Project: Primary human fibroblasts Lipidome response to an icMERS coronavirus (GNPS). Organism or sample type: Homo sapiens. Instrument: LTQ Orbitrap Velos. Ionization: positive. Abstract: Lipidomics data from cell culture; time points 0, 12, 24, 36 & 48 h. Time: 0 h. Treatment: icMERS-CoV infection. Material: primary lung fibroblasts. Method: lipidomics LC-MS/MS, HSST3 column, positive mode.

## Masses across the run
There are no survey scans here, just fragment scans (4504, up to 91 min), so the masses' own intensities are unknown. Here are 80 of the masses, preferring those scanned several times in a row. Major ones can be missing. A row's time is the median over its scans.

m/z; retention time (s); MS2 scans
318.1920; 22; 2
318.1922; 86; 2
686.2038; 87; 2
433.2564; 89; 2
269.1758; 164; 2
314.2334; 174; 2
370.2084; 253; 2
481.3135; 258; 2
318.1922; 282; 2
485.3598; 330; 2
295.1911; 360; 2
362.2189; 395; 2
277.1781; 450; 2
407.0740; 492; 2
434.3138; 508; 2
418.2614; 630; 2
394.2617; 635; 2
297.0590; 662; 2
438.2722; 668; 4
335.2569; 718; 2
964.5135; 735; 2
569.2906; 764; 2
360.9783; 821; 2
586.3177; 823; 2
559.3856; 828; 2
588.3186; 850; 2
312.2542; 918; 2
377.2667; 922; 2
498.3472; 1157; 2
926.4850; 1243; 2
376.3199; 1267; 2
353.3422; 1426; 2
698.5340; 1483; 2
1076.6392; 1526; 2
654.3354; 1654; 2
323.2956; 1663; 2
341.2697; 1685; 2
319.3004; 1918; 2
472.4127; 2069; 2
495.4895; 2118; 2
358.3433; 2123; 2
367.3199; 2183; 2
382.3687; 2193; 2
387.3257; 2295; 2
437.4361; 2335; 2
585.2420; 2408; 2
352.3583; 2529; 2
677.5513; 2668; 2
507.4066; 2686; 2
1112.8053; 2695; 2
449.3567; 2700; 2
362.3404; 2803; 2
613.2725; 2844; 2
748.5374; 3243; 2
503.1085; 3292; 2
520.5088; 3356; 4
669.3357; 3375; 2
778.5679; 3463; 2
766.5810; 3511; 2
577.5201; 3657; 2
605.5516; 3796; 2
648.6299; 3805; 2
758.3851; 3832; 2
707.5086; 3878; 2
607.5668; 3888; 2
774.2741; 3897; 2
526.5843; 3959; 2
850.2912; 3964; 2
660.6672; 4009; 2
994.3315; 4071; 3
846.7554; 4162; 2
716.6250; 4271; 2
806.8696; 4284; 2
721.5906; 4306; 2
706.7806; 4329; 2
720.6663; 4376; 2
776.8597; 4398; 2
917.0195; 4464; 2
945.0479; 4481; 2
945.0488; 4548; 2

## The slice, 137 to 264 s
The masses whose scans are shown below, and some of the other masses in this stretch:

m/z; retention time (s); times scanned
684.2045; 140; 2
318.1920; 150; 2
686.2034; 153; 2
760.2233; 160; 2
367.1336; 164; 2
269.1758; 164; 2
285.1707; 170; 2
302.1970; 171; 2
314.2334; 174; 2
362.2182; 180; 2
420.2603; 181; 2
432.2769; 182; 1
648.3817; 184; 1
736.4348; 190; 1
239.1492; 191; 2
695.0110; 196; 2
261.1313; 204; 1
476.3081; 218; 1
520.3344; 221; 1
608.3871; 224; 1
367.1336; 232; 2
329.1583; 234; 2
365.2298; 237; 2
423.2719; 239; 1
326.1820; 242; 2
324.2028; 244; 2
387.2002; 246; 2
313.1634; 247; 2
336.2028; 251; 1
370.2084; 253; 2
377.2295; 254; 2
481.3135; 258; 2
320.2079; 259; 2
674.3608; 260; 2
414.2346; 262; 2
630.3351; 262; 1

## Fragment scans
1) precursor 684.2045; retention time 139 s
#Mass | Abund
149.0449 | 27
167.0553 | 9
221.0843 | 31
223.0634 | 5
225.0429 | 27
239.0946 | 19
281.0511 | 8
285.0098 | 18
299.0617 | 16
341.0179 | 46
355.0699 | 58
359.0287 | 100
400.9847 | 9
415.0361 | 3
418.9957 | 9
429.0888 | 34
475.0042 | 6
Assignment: Reads as siloxane background ion.

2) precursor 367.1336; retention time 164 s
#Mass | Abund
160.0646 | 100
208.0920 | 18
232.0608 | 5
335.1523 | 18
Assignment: Composition C17H23N2O5S+; not identified further. A better scan would help confirm this.

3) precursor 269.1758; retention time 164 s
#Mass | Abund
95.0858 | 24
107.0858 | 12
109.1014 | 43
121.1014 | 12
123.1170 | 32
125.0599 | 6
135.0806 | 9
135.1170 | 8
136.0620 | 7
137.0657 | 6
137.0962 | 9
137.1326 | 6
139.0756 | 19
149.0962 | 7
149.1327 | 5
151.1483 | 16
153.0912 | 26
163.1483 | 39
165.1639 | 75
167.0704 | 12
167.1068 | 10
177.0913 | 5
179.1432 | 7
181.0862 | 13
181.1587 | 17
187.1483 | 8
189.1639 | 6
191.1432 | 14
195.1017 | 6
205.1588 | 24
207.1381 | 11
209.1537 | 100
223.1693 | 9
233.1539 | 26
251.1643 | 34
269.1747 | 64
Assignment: Assigned product ions: 209.1537 C13H21O2+, 165.1639 C12H21+, 163.1483 C12H19+, 109.1014 C8H13+. Composition C15H25O4+; not identified further.

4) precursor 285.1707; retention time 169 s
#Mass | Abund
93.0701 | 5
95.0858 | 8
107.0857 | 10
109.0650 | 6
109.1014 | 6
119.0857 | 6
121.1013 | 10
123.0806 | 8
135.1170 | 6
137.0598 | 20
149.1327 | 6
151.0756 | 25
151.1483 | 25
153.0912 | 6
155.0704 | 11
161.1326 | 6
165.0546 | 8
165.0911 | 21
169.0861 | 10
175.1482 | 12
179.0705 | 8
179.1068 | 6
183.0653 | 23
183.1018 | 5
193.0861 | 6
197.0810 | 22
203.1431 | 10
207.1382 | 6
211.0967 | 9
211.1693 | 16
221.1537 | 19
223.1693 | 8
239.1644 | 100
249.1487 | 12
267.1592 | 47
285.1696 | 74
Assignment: Assigned ions: 267.1592 C15H23O4+, 239.1644 C14H23O3+, 151.1483 C11H19+, 151.0756 C9H11O2+. Composition C15H25O5+; not identified further.

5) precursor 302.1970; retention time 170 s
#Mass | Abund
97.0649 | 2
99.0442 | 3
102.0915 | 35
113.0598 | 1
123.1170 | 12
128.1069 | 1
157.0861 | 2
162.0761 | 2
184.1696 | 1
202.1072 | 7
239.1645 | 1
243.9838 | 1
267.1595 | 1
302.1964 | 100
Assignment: Composition C15H28NO5+; not identified further. A better scan would help confirm this.

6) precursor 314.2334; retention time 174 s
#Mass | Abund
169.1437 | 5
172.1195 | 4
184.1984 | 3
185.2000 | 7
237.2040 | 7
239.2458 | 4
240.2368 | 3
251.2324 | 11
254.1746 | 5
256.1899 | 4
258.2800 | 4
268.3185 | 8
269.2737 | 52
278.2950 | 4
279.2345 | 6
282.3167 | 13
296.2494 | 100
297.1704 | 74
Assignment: Tentative composition C17H32NO4+. A better scan would help confirm this. Much of the strong signal is not assigned to this ion.

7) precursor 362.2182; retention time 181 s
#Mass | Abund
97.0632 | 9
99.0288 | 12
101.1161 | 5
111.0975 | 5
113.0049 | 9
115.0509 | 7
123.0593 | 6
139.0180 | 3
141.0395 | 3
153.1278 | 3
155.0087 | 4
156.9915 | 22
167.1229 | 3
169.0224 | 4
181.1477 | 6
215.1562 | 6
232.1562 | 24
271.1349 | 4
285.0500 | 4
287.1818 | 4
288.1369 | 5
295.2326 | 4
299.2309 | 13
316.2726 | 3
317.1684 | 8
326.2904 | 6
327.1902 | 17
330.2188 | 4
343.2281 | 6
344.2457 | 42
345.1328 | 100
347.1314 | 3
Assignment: Composition C17H32NO7+; not identified further. A better scan would help confirm this. Much of the strong signal is not assigned to this ion.

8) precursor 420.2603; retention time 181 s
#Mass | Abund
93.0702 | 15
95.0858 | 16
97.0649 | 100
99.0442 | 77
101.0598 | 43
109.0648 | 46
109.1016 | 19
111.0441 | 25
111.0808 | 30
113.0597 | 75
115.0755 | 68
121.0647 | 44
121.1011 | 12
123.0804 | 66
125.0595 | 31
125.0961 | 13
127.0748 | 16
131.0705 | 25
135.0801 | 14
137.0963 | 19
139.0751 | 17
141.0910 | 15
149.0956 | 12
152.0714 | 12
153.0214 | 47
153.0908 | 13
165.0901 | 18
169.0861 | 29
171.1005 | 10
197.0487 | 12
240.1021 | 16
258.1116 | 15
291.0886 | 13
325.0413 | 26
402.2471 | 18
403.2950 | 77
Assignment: Peaks explained: 113.0597 C6H9O2+, 99.0442 C5H7O2+, 97.0649 C6H9O+. Tentative composition C20H38NO8+.
Ranked candidates:
Botcinolide, CCCCC(O)C=CC(=O)OC1C(C)OC(=O)C(C)C(O)C(C)(O)C(O)C1C as [M+NH4]+ (14%)
CCCCCCCCCCC12OCC(O)(C(O)CCCO[N+](=O)[O-])C1OCC2O as [M+H]+ (3%)
something else (83%)

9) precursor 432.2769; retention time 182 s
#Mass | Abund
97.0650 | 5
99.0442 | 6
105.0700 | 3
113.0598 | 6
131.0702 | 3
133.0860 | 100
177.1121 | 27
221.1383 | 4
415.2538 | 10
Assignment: Ranked ion formulas (unconfirmed): C22H42NO5S+, score 0.63; C25H38NO5+, score 0.37.

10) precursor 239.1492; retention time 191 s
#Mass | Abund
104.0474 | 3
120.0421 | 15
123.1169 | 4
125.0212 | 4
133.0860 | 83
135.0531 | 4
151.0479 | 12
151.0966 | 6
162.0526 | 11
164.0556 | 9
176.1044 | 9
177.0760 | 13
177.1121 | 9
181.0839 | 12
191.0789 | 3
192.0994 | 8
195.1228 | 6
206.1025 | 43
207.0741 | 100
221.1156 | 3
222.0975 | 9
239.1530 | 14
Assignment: Tentative composition C10H23O6+. A better scan would help confirm this.

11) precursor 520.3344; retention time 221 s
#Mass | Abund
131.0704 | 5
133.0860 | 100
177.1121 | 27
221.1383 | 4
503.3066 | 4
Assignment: Fragments: 177.1121 C8H17O4+, 133.0860 C6H13O3+. [M+NH4]+ of C22H46O12, probably undecaethylene glycol, OCCOCCOCCOCCOCCOCCOCCOCCOCCOCCOCCO. Class: Organooxygen compounds.
Ranked candidates for C22H46O12 [M+NH4]+:
undecaethylene glycol, OCCOCCOCCOCCOCCOCCOCCOCCOCCOCCOCCO (87%)
something else (13%)

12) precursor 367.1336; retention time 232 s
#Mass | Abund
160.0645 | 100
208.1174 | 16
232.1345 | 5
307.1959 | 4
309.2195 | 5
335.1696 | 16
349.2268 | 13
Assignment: Composition C17H23N2O5S+; not identified further. A better scan would help confirm this.

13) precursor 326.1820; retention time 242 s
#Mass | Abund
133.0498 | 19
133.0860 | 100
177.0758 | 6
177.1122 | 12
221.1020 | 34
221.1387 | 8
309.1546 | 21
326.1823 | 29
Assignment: Precursor loses NH3 to 309.1546. Fragment formulas: 309.1546 C13H25O8+, 221.1387 C10H21O5+, 221.1020 C9H17O6+, 177.1122 C8H17O4+, 133.0860 C6H13O3+, 133.0498 C5H9O4+. Tentatively 1,3,6,9,12,15,18-heptaoxacycloicosan-2-one, O=C1OCCOCCOCCOCCOCCOCCO1 (C13H24O8, [M+NH4]+).
Ranked candidates for C13H24O8 [M+NH4]+:
1,3,6,9,12,15,18-heptaoxacycloicosan-2-one, O=C1OCCOCCOCCOCCOCCOCCO1 (70%)
1,4,7,10,13,16-hexaoxacyclooctadecane-2-carboxylic acid, O=C(O)C1COCCOCCOCCOCCOCCO1 (5%)
something else (25%)

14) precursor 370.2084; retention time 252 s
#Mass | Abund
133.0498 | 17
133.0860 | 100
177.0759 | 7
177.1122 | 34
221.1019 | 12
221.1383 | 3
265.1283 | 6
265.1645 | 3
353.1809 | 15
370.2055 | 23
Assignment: Assigned product ions: 177.1122 C8H17O4+, 133.0860 C6H13O3+. Level 4: C15H28O9 | [M+NH4]+.

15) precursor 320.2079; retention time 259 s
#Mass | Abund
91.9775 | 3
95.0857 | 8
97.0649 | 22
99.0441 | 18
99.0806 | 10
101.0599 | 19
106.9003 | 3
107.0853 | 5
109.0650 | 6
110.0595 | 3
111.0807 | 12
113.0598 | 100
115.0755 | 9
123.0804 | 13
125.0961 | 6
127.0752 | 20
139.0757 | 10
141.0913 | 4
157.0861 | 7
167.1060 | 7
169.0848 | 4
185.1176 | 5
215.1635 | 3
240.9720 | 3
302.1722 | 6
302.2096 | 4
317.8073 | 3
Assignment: Assigned product ions: 127.0752 C7H11O2+, 123.0804 C8H11O+, 113.0598 C6H9O2+, 101.0599 C5H9O2+, 99.0441 C5H7O2+, 97.0649 C6H9O+. Likely formula C15H26O6 ([M+NH4]+, ion C15H30NO6+).
Ranked candidates for C15H26O6 [M+NH4]+:
CC1(C)OCC(C2OC(C)(C)OC2C2COC(C)(C)O2)O1 (21%)
something else (79%)

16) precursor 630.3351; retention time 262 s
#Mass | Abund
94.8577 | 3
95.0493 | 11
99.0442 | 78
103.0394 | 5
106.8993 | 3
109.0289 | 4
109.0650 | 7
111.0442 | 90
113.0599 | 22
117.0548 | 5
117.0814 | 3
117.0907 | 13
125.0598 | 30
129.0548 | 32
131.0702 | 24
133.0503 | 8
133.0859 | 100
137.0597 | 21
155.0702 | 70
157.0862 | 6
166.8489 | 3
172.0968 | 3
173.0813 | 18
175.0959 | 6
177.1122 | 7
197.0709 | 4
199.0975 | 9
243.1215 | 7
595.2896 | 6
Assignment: Small ions: 103.0394 C4H7O3+. Ranked ion formulas (unconfirmed): C27H52NO15+, score 0.58.

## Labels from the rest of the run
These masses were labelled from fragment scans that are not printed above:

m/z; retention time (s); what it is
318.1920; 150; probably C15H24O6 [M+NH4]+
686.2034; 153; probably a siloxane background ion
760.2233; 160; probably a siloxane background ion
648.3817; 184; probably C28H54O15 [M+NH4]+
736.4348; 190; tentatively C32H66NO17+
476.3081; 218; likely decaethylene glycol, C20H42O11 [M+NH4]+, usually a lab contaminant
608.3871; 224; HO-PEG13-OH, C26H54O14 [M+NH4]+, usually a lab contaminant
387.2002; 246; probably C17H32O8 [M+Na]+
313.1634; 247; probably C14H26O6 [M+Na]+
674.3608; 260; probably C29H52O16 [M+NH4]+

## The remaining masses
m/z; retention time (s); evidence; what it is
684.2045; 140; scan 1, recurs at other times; probably a siloxane background ion (perhaps background, or a peak's tail)
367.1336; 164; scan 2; probably C17H23N2O5S+
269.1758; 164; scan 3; C15H25O4+
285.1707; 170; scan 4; C15H25O5+
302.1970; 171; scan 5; probably C15H28NO5+
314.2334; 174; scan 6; tentatively C17H32NO4+ (the spectrum may be mixed)
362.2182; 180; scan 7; probably C17H32NO7+ (the spectrum may be mixed)
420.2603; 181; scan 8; tentatively C20H38NO8+
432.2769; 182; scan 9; unassigned
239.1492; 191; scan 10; tentatively C10H23O6+
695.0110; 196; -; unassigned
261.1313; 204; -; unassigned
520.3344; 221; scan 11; likely undecaethylene glycol, C22H46O12 [M+NH4]+, usually a lab contaminant
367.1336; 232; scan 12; probably C17H23N2O5S+
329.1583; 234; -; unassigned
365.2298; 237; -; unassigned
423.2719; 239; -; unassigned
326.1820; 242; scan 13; tentatively 1,3,6,9,12,15,18-heptaoxacycloicosan-2-one, C13H24O8 [M+NH4]+, usually a lab contaminant
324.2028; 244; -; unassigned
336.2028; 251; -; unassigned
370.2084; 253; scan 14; probably C15H28O9 [M+NH4]+
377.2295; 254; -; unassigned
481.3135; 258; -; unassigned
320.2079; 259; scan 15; probably C15H26O6 [M+NH4]+
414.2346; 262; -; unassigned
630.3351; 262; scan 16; unassigned